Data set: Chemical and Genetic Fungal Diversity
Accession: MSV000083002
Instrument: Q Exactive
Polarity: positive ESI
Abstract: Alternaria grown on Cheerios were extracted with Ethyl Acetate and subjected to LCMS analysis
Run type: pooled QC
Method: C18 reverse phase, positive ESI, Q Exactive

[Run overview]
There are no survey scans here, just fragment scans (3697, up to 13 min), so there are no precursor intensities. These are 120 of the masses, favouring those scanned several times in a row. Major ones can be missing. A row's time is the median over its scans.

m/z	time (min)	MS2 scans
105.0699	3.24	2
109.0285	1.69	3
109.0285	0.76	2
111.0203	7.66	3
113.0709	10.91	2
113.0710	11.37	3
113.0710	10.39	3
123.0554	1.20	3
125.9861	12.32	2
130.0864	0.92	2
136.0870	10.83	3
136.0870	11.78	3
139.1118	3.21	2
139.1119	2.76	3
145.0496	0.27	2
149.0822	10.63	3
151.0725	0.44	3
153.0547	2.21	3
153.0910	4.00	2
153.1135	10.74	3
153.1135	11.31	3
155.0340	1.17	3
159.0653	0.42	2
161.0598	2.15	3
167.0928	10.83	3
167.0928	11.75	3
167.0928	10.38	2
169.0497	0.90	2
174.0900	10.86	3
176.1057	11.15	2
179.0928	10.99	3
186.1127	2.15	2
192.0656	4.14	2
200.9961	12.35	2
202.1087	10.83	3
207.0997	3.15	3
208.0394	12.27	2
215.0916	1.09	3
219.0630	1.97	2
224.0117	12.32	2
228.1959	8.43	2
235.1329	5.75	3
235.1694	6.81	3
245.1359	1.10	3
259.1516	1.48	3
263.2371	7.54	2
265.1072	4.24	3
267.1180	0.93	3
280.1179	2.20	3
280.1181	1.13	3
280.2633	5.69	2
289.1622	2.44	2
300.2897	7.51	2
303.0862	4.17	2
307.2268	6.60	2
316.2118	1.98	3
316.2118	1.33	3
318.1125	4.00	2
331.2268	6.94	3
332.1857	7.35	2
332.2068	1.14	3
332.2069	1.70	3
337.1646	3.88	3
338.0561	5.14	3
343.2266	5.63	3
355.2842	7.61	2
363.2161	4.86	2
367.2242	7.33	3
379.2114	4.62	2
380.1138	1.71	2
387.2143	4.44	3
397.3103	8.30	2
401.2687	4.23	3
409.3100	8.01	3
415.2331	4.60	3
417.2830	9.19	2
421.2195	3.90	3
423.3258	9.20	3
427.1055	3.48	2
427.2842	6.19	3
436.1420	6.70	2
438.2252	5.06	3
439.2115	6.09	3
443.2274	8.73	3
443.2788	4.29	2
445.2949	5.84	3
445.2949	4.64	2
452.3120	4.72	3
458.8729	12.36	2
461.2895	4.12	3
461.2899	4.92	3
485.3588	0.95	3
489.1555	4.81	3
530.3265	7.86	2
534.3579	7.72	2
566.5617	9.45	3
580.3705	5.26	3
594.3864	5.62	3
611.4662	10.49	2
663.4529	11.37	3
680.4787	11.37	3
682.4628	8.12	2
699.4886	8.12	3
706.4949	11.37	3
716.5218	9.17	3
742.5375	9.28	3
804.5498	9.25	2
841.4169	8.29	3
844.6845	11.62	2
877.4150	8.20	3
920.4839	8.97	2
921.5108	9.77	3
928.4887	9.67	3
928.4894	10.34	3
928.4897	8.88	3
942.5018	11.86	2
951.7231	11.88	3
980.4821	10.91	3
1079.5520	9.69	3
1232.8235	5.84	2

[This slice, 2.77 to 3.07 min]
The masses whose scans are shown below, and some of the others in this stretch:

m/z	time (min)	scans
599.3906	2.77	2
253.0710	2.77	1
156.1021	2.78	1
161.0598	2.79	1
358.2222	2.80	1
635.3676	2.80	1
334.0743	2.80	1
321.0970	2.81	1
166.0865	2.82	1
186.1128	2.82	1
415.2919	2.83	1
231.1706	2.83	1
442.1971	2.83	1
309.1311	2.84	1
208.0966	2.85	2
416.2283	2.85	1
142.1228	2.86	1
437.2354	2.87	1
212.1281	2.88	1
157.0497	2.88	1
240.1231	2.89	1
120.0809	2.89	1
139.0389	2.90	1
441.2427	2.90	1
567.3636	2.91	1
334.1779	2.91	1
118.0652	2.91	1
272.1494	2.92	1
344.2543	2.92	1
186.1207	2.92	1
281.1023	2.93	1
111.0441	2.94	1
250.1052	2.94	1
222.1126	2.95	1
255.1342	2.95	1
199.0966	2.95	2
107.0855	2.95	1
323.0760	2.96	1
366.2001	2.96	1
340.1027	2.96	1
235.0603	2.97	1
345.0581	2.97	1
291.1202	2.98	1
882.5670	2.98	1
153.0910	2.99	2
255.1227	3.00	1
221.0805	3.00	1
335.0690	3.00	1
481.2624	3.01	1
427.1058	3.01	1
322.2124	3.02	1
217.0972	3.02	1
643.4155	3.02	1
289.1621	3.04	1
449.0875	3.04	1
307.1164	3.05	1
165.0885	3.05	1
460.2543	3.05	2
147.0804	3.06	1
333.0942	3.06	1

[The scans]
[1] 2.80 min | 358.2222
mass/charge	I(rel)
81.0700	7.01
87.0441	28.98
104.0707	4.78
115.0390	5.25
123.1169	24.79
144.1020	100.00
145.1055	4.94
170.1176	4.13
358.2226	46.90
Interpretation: Likely formula C18H31NO6 ([M+H]+, ion C18H32NO6+). Confidence 0.71.
Fragment ions: m/z 81.0700 C6H9+; m/z 87.0441 C4H7O2+; m/z 104.0707 C4H10NO2+; m/z 115.0390 C5H7O3+; m/z 123.1169 C9H15+; m/z 144.1020 C7H14NO2+; m/z 170.1176 C9H16NO2+ loss of C9H16O4; m/z 358.2226 C18H32NO6+ (precursor)

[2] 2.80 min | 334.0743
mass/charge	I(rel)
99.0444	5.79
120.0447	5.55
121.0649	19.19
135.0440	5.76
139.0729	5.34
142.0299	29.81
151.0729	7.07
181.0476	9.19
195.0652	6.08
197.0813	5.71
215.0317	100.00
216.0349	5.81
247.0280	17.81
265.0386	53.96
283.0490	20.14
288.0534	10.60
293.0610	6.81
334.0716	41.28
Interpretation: Fragments with one fitting formula: 121.0649 C8H9O+, 99.0444 C5H7O2+. Formula: undetermined. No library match.

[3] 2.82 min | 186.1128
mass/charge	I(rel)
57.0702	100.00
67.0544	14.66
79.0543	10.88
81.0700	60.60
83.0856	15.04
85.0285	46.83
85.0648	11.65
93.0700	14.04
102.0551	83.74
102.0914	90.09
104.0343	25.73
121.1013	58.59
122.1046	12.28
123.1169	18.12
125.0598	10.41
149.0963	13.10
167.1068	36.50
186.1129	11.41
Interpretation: Likely formula C9H15NO3 ([M+H]+, ion C9H16NO3+). Confidence 0.81.
Fragment ions: m/z 57.0702 C4H9+ loss of C5H7NO3; m/z 67.0544 C5H7+ loss of C4H9NO3; m/z 79.0543 C6H7+ loss of C3H9NO3; m/z 81.0700 C6H9+ loss of C3H7NO3; m/z 83.0856 C6H11+ loss of C3H5NO3; m/z 85.0285 C4H5O2+ loss of C5H11NO; m/z 85.0648 C5H9O+ loss of C4H7NO2; m/z 93.0700 C7H9+ loss of C2H7NO3; m/z 102.0551 C4H8NO2+ loss of C5H8O; m/z 102.0914 C5H12NO+ loss of C4H4O2; m/z 104.0343 C3H6NO3+ loss of C6H10; m/z 125.0598 C7H9O2+ loss of C2H7NO; m/z 186.1129 C9H16NO3+ (precursor)
Candidates for C9H15NO3 [M+H]+, with the chance of each: CC(=O)CC(=O)NC(=O)CC(C)C (in silico), p=7%; 2-methyl-N-(3-oxobutanoyl)butanamide, CCC(C)C(=O)NC(=O)CC(C)=O, p=6%; N-(3-oxobutanoyl)pentanamide, CCCCC(=O)NC(=O)CC(C)=O, p=4%; other, p=83%

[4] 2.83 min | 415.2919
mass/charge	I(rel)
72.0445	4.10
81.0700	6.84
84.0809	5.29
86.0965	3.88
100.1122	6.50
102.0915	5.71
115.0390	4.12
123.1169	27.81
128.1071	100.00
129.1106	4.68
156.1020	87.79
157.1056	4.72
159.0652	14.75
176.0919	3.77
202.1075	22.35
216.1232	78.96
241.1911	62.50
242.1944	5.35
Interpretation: Fragments with one fitting formula: 159.0652 C7H11O4+, 156.1020 C8H14NO2+, 128.1071 C7H14NO+, 123.1169 C9H15+, 102.0915 C5H12NO+, 100.1122 C6H14N+, 84.0809 C5H10N+, 81.0700 C6H9+. Candidate ion formulas, none certain: C20H39N4O5+ 0.36. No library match.

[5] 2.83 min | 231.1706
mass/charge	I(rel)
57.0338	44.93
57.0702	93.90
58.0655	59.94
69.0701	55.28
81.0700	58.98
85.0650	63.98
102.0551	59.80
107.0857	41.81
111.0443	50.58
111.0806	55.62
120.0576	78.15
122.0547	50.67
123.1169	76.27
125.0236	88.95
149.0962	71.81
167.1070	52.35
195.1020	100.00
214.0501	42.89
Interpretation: Likely formula C11H19NO3 ([M+NH4]+, ion C11H23N2O3+). A better scan would help confirm this. Confidence 0.82.
Fragment ions: m/z 57.0338 C3H5O+ loss of C8H18N2O2; m/z 57.0702 C4H9+ loss of C7H14N2O3; m/z 58.0655 C3H8N+ loss of C8H15NO3; m/z 69.0701 C5H9+ loss of C6H14N2O3; m/z 81.0700 C6H9+ loss of C5H14N2O3; m/z 85.0650 C5H9O+ loss of C6H14N2O2; m/z 102.0551 C4H8NO2+ loss of C7H15NO; m/z 107.0857 C8H11+; m/z 111.0443 C6H7O2+; m/z 111.0806 C7H11O+ loss of C4H12N2O2; m/z 120.0576 C8H8O+•; m/z 123.1169 C9H15+ loss of C2H8N2O3; m/z 125.0236 C6H5O3+; m/z 149.0962 C10H13O+; m/z 167.1070 C10H15O2+

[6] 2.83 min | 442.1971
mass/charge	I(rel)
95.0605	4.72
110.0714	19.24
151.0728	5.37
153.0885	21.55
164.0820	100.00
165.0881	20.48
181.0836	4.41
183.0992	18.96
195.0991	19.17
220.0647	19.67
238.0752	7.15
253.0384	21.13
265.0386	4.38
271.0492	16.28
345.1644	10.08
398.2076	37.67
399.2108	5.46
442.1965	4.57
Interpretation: Likely formula C23H27N3O6 ([M+H]+, ion C23H28N3O6+). A better scan would help confirm this. Confidence 0.80.
Fragment ions: m/z 95.0605 C5H7N2+; m/z 110.0714 C5H8N3+; m/z 164.0820 C8H10N3O+; m/z 398.2076 C22H28N3O4+ loss of CO2; m/z 442.1965 C23H28N3O6+ (precursor)

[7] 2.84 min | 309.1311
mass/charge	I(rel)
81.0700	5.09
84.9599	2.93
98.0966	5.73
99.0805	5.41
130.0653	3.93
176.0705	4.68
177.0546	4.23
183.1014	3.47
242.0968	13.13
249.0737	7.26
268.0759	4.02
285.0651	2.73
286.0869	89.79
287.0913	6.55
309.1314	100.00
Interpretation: Ion formula probably C14H22NaO6+. Another ion of the same compound would help confirm this.

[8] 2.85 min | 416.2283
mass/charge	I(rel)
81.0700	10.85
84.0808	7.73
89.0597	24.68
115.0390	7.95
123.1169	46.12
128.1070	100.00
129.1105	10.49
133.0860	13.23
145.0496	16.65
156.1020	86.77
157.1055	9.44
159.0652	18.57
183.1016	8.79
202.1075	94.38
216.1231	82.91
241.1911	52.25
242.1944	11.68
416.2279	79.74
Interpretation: Likely formula C20H33NO8 ([M+H]+, ion C20H34NO8+). A better scan would help confirm this. Confidence 0.87.
Fragment ions: m/z 81.0700 C6H9+; m/z 84.0808 C5H10N+; m/z 89.0597 C4H9O2+; m/z 115.0390 C5H7O3+; m/z 123.1169 C9H15+; m/z 128.1070 C7H14NO+; m/z 133.0860 C6H13O3+; m/z 145.0496 C6H9O4+; m/z 156.1020 C8H14NO2+; m/z 159.0652 C7H11O4+; m/z 183.1016 C10H15O3+; m/z 202.1075 C9H16NO4+; m/z 216.1231 C10H18NO4+; m/z 416.2279 C20H34NO8+ (precursor)

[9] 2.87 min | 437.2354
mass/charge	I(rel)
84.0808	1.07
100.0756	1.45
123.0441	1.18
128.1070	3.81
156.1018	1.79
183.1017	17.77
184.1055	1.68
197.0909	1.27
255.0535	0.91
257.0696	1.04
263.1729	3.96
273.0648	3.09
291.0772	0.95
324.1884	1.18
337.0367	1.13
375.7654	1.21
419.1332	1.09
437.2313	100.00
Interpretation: Fragments with one fitting formula: 156.1018 C8H14NO2+, 128.1070 C7H14NO+, 123.0441 C7H7O2+, 100.0756 C5H10NO+, 84.0808 C5H10N+. Formula: undetermined. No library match.

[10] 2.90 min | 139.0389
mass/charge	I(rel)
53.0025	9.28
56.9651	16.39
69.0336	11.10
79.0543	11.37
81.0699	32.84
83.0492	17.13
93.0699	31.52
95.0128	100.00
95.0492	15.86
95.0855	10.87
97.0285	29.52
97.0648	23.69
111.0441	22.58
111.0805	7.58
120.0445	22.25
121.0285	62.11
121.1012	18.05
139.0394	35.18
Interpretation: Composition C7H7O3+; not identified further. Confidence 0.99.
Fragment ions: m/z 53.0025 C3HO+ loss of C4H6O2; m/z 69.0336 C4H5O+ loss of C3H2O2; m/z 83.0492 C5H7O+ loss of C2O2; m/z 95.0128 C5H3O2+ loss of C2H4O; m/z 95.0492 C6H7O+ loss of CO2; m/z 97.0285 C5H5O2+ loss of C2H2O; m/z 111.0441 C6H7O2+ loss of CO; m/z 121.0285 C7H5O2+ loss of H2O; m/z 139.0394 C7H7O3+ (precursor)

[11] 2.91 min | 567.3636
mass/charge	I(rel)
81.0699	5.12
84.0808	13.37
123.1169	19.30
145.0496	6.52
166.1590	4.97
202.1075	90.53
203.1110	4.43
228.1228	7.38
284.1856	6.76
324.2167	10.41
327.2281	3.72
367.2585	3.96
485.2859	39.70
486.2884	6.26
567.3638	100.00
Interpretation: Likely formula C30H50N2O8 ([M+H]+, ion C30H51N2O8+). Confidence 0.89.
Fragment ions: m/z 81.0699 C6H9+; m/z 84.0808 C5H10N+; m/z 123.1169 C9H15+; m/z 145.0496 C6H9O4+; m/z 166.1590 C11H20N+; m/z 202.1075 C9H16NO4+; m/z 228.1228 C11H18NO4+; m/z 284.1856 C15H26NO4+; m/z 324.2167 C18H30NO4+; m/z 327.2281 C17H31N2O4+; m/z 367.2585 C20H35N2O4+; m/z 485.2859 C24H41N2O8+ loss of C6H10; m/z 567.3638 C30H51N2O8+ (precursor)

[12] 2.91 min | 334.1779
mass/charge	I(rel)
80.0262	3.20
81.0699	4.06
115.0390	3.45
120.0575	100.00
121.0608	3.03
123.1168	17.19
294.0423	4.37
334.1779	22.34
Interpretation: Likely formula C16H28ClNO4 ([M+H]+, ion C16H29ClNO4+). Confidence 0.77.
Fragment ions: m/z 81.0699 C6H9+; m/z 120.0575 C5H11ClN+; m/z 123.1168 C9H15+; m/z 334.1779 C16H29ClNO4+ (precursor)
Candidates for C16H28ClNO4 [M+H]+, with the chance of each: CC1(C)CC(OC(=O)CCCC(=O)O)CC(C)(C)N1CCCl (in silico), p=14%; other, p=86%

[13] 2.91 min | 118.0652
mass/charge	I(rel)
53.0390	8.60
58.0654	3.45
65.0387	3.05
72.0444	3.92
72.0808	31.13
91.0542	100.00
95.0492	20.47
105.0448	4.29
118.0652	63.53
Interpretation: Composition C8H8N+; not identified further. Confidence 1.00.
Fragment ions: m/z 53.0390 C4H5+ loss of C4H3N; m/z 91.0542 C7H7+ loss of HCN; m/z 118.0652 C8H8N+ (precursor)

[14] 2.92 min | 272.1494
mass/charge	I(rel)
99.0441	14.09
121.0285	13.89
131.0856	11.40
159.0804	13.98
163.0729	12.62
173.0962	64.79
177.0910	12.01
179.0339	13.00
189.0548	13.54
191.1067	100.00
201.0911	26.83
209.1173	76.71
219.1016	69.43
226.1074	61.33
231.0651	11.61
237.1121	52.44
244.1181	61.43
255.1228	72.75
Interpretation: Composition C13H22NO5+; not identified further. Confidence 1.00.
Fragment ions: m/z 99.0441 C5H7O2+ loss of C8H15NO3; m/z 121.0285 C7H5O2+; m/z 131.0856 C10H11+; m/z 159.0804 C11H11O+; m/z 173.0962 C12H13O+; m/z 177.0910 C11H13O2+; m/z 191.1067 C12H15O2+; m/z 201.0911 C13H13O2+; m/z 209.1173 C12H17O3+ loss of CH5NO2; m/z 219.1016 C13H15O3+ loss of 2 H2O + NH3; m/z 226.1074 C11H16NO4+ loss of C2H6O; m/z 237.1121 C13H17O4+ loss of H2O + NH3; m/z 244.1181 C11H18NO5+ loss of C2H4; m/z 255.1228 C13H19O5+ loss of NH3

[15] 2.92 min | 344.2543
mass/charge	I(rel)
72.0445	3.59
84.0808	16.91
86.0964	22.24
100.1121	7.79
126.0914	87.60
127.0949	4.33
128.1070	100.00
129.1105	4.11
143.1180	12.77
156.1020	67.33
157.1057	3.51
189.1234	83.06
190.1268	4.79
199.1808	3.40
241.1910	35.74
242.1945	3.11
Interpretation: Ion formula probably C17H34N3O4+. Confidence 0.51.
Fragment ions: m/z 84.0808 C5H10N+; m/z 86.0964 C5H12N+; m/z 100.1121 C6H14N+; m/z 126.0914 C7H12NO+; m/z 128.1070 C7H14NO+; m/z 143.1180 C7H15N2O+; m/z 156.1020 C8H14NO2+ loss of C9H20N2O2; m/z 189.1234 C8H17N2O3+ loss of C9H17NO; m/z 241.1910 C13H25N2O2+ loss of C4H9NO2

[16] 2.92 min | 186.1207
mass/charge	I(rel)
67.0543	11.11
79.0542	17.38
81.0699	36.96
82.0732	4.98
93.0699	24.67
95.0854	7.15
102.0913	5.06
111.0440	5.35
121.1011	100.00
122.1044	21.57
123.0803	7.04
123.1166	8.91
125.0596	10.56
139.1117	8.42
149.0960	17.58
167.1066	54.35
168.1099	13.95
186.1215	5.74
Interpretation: Likely formula C10H16O3 ([M+H]+, ion C10H17O3+). The selected precursor is its M+1 isotope peak. Confidence 0.88.

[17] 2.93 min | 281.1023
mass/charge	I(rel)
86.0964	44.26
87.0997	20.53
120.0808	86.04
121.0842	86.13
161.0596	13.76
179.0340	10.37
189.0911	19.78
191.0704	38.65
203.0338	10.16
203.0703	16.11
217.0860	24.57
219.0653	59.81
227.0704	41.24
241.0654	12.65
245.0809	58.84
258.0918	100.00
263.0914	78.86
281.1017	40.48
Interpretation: Precursor loses H2O to 263.0914, 2 H2O to 245.0809, 3 H2O to 227.0704, CH2O2 + H2O to 217.0860. Fragments with one fitting formula: 120.0808 C8H10N+, 86.0964 C5H12N+. Commonly read as 120.0808 (phenylalanine immonium), 86.0964 (leucine or isoleucine immonium), though other structures fit. Formula: undetermined. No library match.

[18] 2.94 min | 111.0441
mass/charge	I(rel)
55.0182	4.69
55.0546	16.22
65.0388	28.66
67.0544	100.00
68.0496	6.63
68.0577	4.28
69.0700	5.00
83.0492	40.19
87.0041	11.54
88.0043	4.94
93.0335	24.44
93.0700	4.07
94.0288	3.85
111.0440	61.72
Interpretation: Composition C6H7O2+; not identified further. Confidence 1.00.
Fragment ions: m/z 55.0182 C3H3O+ loss of C3H4O; m/z 55.0546 C4H7+ loss of C2O2; m/z 65.0388 C5H5+ loss of CH2O2; m/z 67.0544 C5H7+ loss of CO2; m/z 83.0492 C5H7O+ loss of CO; m/z 93.0335 C6H5O+ loss of H2O; m/z 111.0440 C6H7O2+ (precursor)

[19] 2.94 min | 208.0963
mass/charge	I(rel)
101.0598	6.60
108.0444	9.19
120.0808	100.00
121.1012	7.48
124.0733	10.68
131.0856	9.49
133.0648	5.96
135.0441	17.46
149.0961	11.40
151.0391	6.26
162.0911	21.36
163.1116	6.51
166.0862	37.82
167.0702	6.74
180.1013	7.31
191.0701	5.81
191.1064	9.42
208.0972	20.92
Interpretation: [M+H]+ of C11H13NO3; probably N-acetylphenylalanine, CC(=O)NC(Cc1ccccc1)C(=O)O or a near isomer. Confidence 0.71.
Fragment ions: m/z 101.0598 C5H9O2+ loss of C6H5NO; m/z 108.0444 C6H6NO+ loss of C5H8O2; m/z 120.0808 C8H10N+ loss of C3H4O3; m/z 121.1012 C9H13+ loss of C2HNO3; m/z 131.0856 C10H11+ loss of CH3NO3; m/z 133.0648 C9H9O+ loss of C2H5NO2; m/z 135.0441 C8H7O2+ loss of C3H7NO; m/z 149.0961 C10H13O+ loss of CHNO2; m/z 151.0391 C8H7O3+ loss of C3H7N; m/z 162.0911 C10H12NO+ loss of CH2O2; m/z 166.0862 C9H12NO2+ loss of C2H2O; m/z 167.0702 C9H11O3+ loss of C2H3N; m/z 180.1013 C10H14NO2+ loss of CO; m/z 191.0701 C11H11O3+ loss of NH3; m/z 208.0972 C11H14NO3+ (precursor)
Candidates for C11H13NO3 [M+H]+, with the chance of each: N-acetylphenylalanine, CC(=O)NC(Cc1ccccc1)C(=O)O, p=40%; other, p=60%

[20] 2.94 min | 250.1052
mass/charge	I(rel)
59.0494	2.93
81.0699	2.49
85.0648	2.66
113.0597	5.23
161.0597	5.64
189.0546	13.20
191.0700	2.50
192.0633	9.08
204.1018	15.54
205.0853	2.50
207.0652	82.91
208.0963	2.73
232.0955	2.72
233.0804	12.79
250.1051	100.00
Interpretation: Ion formula probably C11H17NNaO4+. A better scan would help confirm this.

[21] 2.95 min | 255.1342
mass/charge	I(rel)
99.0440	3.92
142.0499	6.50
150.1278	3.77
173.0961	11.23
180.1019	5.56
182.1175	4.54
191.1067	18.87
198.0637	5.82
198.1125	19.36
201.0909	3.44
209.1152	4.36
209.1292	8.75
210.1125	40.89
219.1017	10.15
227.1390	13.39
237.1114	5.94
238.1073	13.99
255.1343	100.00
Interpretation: Likely formula C12H18N2O4 ([M+H]+, ion C12H19N2O4+). Confidence 0.86.
Fragment ions: m/z 99.0440 C5H7O2+ loss of C7H12N2O2; m/z 142.0499 C6H8NO3+ loss of C6H11NO; m/z 150.1278 C10H16N+ loss of C2H3NO4; m/z 180.1019 C10H14NO2+ loss of C2H5NO2; m/z 182.1175 C10H16NO2+ loss of C2H3NO2; m/z 198.0637 C8H10N2O4+•; m/z 198.1125 C10H16NO3+ loss of C2H3NO; m/z 209.1292 C11H17N2O2+ loss of CH2O2; m/z 210.1125 C11H16NO3+ loss of CH3NO; m/z 227.1390 C11H19N2O3+ loss of CO; m/z 238.1073 C12H16NO4+ loss of NH3; m/z 255.1343 C12H19N2O4+ (precursor)

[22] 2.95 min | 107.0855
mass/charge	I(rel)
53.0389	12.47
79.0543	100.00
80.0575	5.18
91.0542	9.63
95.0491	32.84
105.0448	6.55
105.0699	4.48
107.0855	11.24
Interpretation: Ion formula probably C8H11+. Confidence 0.82.
Fragment ions: m/z 53.0389 C4H5+ loss of C4H6; m/z 79.0543 C6H7+ loss of C2H4; m/z 91.0542 C7H7+ loss of CH4; m/z 107.0855 C8H11+ (precursor)

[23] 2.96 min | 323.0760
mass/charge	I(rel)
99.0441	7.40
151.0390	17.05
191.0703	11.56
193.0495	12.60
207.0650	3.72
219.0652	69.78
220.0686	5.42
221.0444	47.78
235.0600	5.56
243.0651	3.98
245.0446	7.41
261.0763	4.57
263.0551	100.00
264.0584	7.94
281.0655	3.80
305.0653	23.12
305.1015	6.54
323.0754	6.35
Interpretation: Composition C15H15O8+; not identified further. Confidence 1.00.
Fragment ions: m/z 99.0441 C5H7O2+; m/z 151.0390 C8H7O3+ loss of C7H8O5; m/z 191.0703 C11H11O3+ loss of C4H4O5; m/z 193.0495 C10H9O4+ loss of C5H6O4; m/z 219.0652 C12H11O4+ loss of C3H4O4; m/z 221.0444 C11H9O5+ loss of C4H6O3; m/z 235.0600 C12H11O5+ loss of C3H4O3; m/z 245.0446 C13H9O5+ loss of C2H6O3; m/z 261.0763 C14H13O5+ loss of CH2O3; m/z 263.0551 C13H11O6+ loss of C2H4O2; m/z 305.0653 C15H13O7+ loss of H2O; m/z 323.0754 C15H15O8+ (precursor)

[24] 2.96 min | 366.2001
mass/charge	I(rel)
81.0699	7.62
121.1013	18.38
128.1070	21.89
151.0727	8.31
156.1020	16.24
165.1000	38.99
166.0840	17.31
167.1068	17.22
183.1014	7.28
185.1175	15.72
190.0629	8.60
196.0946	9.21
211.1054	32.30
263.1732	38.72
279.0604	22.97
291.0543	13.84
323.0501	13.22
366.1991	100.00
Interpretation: Likely formula C16H29N3O5 ([M+Na]+, ion C16H29N3NaO5+). Confidence 0.97.
Fragment ions: m/z 81.0699 C6H9+; m/z 121.1013 C9H13+; m/z 128.1070 C7H14NO+; m/z 151.0727 C7H12NaO2+; m/z 156.1020 C8H14NO2+; m/z 165.1000 C7H14N2NaO+; m/z 166.0840 C7H13NNaO2+; m/z 167.1068 C10H15O2+ loss of C6H14N3NaO3; m/z 183.1014 C10H15O3+ loss of C6H14N3NaO2; m/z 185.1175 C10H17O3+ loss of C6H12N3NaO2; m/z 196.0946 C8H15NNaO3+ loss of C8H14N2O2; m/z 211.1054 C8H16N2NaO3+ loss of C8H13NO2; m/z 263.1732 C13H24N2NaO2+ loss of C3H5NO3; m/z 366.1991 C16H29N3NaO5+ (precursor)

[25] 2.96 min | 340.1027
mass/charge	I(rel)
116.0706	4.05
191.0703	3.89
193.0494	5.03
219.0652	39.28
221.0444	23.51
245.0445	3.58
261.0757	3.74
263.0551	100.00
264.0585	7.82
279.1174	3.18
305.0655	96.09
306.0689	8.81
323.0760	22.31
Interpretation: Likely formula C15H14O8 ([M+NH4]+, ion C15H18NO8+). Confidence 0.99.
Fragment ions: m/z 193.0494 C10H9O4+ loss of C5H9NO4; m/z 219.0652 C12H11O4+ loss of C3H7NO4; m/z 221.0444 C11H9O5+ loss of C4H9NO3; m/z 263.0551 C13H11O6+ loss of C2H7NO2; m/z 305.0655 C15H13O7+ loss of H2O + NH3; m/z 323.0760 C15H15O8+ loss of NH3

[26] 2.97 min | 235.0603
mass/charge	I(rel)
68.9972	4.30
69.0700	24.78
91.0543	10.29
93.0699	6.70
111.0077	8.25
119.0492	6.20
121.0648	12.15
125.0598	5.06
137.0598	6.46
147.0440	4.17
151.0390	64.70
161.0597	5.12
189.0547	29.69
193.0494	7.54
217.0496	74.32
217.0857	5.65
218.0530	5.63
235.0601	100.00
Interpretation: Likely formula C12H10O5 ([M+H]+, ion C12H11O5+). Confidence 0.83.
Fragment ions: m/z 68.9972 C3HO2+ loss of C9H10O3; m/z 91.0543 C7H7+ loss of C5H4O5; m/z 111.0077 C5H3O3+ loss of C7H8O2; m/z 119.0492 C8H7O+ loss of C4H4O4; m/z 121.0648 C8H9O+ loss of C4H2O4; m/z 137.0598 C8H9O2+ loss of C4H2O3; m/z 147.0440 C9H7O2+ loss of C3H4O3; m/z 151.0390 C8H7O3+ loss of C4H4O2; m/z 161.0597 C10H9O2+ loss of C2H2O3; m/z 189.0547 C11H9O3+ loss of CH2O2; m/z 193.0494 C10H9O4+ loss of C2H2O; m/z 217.0496 C12H9O4+ loss of H2O; m/z 235.0601 C12H11O5+ (precursor)
Candidates for C12H10O5 [M+H]+, with the chance of each: 6-(2,4-dihydroxy-6-methylphenyl)-4-hydroxypyran-2-one, Cc1cc(O)cc(O)c1-c1cc(O)cc(=O)o1, p=37%; 3-acetyl-4,7-dihydroxy-5-methylchromen-2-one, CC(=O)c1c(O)c2c(C)cc(O)cc2oc1=O, p=12%; 6-[(3,5-dihydroxyphenyl)methyl]-4-hydroxypyran-2-one, O=c1cc(O)cc(Cc2cc(O)cc(O)c2)o1, p=3%; other, p=48%

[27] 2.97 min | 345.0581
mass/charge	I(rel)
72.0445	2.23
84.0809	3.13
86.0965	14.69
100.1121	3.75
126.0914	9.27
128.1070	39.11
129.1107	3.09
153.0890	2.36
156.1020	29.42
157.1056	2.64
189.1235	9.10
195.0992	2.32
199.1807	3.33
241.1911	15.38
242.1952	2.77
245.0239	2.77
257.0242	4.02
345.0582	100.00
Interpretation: Comes out with scan 25, and together they fit one molecule, C15H14O8, as [M+NH4]+ there and [M+Na]+ here. Without that clue: Fragments with one fitting formula: 128.1070 C7H14NO+, 126.0914 C7H12NO+, 100.1121 C6H14N+, 86.0965 C5H12N+, 84.0809 C5H10N+, 72.0445 C3H6NO+. Commonly read as 86.0965 (leucine or isoleucine immonium), though other structures fit. Formula: undetermined. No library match.

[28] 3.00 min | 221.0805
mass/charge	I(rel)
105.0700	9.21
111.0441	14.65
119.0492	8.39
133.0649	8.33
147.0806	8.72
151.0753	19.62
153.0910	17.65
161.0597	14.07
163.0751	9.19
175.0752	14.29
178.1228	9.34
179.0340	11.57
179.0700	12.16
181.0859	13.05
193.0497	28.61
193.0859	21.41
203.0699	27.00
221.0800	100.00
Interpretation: Composition C12H13O4+; not identified further. Confidence 0.99.
Fragment ions: m/z 105.0700 C8H9+ loss of C4H4O4; m/z 111.0441 C6H7O2+ loss of C6H6O2; m/z 119.0492 C8H7O+ loss of C4H6O3; m/z 133.0649 C9H9O+ loss of C3H4O3; m/z 147.0806 C10H11O+ loss of C2H2O3; m/z 151.0753 C9H11O2+ loss of C3H2O2; m/z 161.0597 C10H9O2+ loss of C2H4O2; m/z 163.0751 C10H11O2+ loss of C2H2O2; m/z 175.0752 C11H11O2+ loss of CH2O2; m/z 179.0340 C9H7O4+ loss of C3H6; m/z 179.0700 C10H11O3+ loss of C2H2O; m/z 193.0497 C10H9O4+ loss of C2H4; m/z 193.0859 C11H13O3+ loss of CO; m/z 203.0699 C12H11O3+ loss of H2O; m/z 221.0800 C12H13O4+ (precursor)

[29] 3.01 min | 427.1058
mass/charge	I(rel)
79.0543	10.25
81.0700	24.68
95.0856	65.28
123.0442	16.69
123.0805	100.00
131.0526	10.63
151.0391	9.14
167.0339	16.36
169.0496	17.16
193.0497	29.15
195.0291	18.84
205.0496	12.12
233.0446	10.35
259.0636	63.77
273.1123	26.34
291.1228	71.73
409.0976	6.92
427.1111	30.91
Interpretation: Likely formula C19H22O9S ([M+H]+, ion C19H23O9S+). Confidence 0.99.
Fragment ions: m/z 79.0543 C6H7+; m/z 81.0700 C6H9+; m/z 95.0856 C7H11+; m/z 123.0442 C7H7O2+; m/z 123.0805 C8H11O+; m/z 131.0526 C6H11OS+; m/z 151.0391 C8H7O3+; m/z 167.0339 C8H7O4+; m/z 169.0496 C8H9O4+; m/z 193.0497 C10H9O4+; m/z 195.0291 C9H7O5+; m/z 205.0496 C11H9O4+; m/z 233.0446 C12H9O5+ loss of C7H14O4S; m/z 259.0636 C11H15O5S+ loss of C8H8O4; m/z 273.1123 C16H17O4+ loss of C3H6O5S; m/z 291.1228 C16H19O5+ loss of C3H4O4S
Candidates for C19H22O9S [M+H]+, with the chance of each: CC1CCCC(S(=O)CC(=O)C(=O)O)CC(=O)c2c(O)cc(O)cc2CC(=O)O1 (in silico), p=7%; Cyclosulfoxicurvularin, CC1CCCC2C(C(=O)c3c(O)cc(O)cc3CC(=O)O1)C(O)(C(=O)O)C[S+]2[O-], p=5%; other, p=88%

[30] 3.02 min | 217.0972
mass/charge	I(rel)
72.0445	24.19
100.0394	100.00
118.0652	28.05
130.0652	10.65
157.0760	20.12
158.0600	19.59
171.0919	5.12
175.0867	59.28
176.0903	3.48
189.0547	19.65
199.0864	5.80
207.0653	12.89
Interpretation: Composition C12H13N2O2+; not identified further. Confidence 1.00.
Fragment ions: m/z 72.0445 C3H6NO+ loss of C9H7NO; m/z 100.0394 C4H6NO2+ loss of C8H7N; m/z 118.0652 C8H8N+ loss of C4H5NO2; m/z 130.0652 C9H8N+ loss of C3H5NO2; m/z 157.0760 C10H9N2+ loss of C2H4O2; m/z 158.0600 C10H8NO+ loss of C2H5NO; m/z 171.0919 C11H11N2+ loss of CH2O2; m/z 175.0867 C10H11N2O+ loss of C2H2O; m/z 199.0864 C12H11N2O+ loss of H2O

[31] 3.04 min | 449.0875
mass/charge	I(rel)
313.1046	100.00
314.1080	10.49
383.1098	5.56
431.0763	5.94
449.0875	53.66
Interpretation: Comes out with scan 29, and together they fit one molecule, C19H22O9S, as [M+H]+ there and [M+Na]+ here. [M+Na]+ of C19H22O9S; best candidate, uncertain: Cyclosulfoxicurvularin, CC1CCCC2C(C(=O)c3c(O)cc(O)cc3CC(=O)O1)C(O)(C(=O)O)C[S+]2[O-]. Confidence 0.68.
Fragment ions: m/z 313.1046 C16H18NaO5+ loss of C3H4O4S; m/z 383.1098 C19H20NaO7+ loss of H2O2S; m/z 431.0763 C19H20NaO8S+ loss of H2O; m/z 449.0875 C19H22NaO9S+ (precursor)
Candidates for C19H22O9S [M+Na]+, with the chance of each: Cyclosulfoxicurvularin, CC1CCCC2C(C(=O)c3c(O)cc(O)cc3CC(=O)O1)C(O)(C(=O)O)C[S+]2[O-], p=68%; CC1CCCC(S(=O)CC(=O)C(=O)O)CC(=O)c2c(O)cc(O)cc2CC(=O)O1 (in silico), p=3%; other, p=29%

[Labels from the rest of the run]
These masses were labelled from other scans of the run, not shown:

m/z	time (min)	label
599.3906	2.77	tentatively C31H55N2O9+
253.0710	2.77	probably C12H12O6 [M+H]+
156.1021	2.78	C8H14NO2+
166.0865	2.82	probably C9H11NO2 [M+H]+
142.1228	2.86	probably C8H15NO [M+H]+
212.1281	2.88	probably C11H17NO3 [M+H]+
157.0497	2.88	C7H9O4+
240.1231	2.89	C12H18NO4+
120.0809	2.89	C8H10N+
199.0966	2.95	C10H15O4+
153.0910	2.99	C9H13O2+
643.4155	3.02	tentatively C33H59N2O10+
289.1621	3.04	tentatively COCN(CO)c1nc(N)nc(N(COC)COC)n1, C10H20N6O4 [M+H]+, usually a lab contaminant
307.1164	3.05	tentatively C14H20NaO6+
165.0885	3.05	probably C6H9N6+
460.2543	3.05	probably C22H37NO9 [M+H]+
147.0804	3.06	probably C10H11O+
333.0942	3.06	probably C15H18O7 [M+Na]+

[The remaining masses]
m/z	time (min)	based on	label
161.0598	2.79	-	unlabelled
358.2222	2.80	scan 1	probably C18H31NO6 [M+H]+
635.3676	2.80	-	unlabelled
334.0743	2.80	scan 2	unlabelled
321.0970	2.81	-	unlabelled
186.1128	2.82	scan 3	probably C9H15NO3 [M+H]+
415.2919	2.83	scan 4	unlabelled
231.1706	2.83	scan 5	probably C11H19NO3 [M+NH4]+
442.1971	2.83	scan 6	probably C23H27N3O6 [M+H]+
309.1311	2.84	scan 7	tentatively C14H22NaO6+
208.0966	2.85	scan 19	likely N-acetylphenylalanine or an isomer, C11H13NO3 [M+H]+
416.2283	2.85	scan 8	probably C20H33NO8 [M+H]+
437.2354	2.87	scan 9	unlabelled
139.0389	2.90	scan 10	C7H7O3+
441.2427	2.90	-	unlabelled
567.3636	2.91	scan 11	probably C30H50N2O8 [M+H]+
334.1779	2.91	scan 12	probably C16H28ClNO4 [M+H]+
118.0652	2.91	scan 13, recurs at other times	C8H8N+ (perhaps background, or a peak's tail)
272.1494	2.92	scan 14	C13H22NO5+
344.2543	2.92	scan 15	tentatively C17H34N3O4+
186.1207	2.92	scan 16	perhaps an isotope peak of C10H17O3+
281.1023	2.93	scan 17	unlabelled
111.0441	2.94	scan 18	C6H7O2+
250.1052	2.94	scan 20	tentatively C11H17NNaO4+
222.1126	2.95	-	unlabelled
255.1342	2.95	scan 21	probably C12H18N2O4 [M+H]+
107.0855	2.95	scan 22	tentatively C8H11+
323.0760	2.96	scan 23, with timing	probably [M+H]+ of the molecule that gives 340.1027 (C15H14O8)
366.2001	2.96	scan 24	probably C16H29N3O5 [M+Na]+
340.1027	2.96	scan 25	probably C15H14O8 [M+NH4]+
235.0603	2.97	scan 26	probably C12H10O5 [M+H]+
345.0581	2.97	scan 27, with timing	probably [M+Na]+ of the molecule that gives 340.1027 (C15H14O8)
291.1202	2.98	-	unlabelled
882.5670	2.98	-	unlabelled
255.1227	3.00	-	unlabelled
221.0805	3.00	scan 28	C12H13O4+
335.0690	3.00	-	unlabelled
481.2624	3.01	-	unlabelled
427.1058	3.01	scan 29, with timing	probably [M+H]+ of the molecule that gives 449.0875 (tentatively Cyclosulfoxicurvularin)
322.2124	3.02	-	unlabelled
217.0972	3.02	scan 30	C12H13N2O2+
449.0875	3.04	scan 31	tentatively Cyclosulfoxicurvularin, C19H22O9S [M+Na]+

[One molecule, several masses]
- At 2.96 min, 3 masses probably come from one molecule, C15H14O8: 340.1027 [M+NH4]+, 323.0760 [M+H]+ and 345.0581 [M+Na]+.
- At 3.04 min, 2 masses probably come from one molecule, tentatively Cyclosulfoxicurvularin (C19H22O9S): 449.0875 [M+Na]+ and 427.1058 [M+H]+.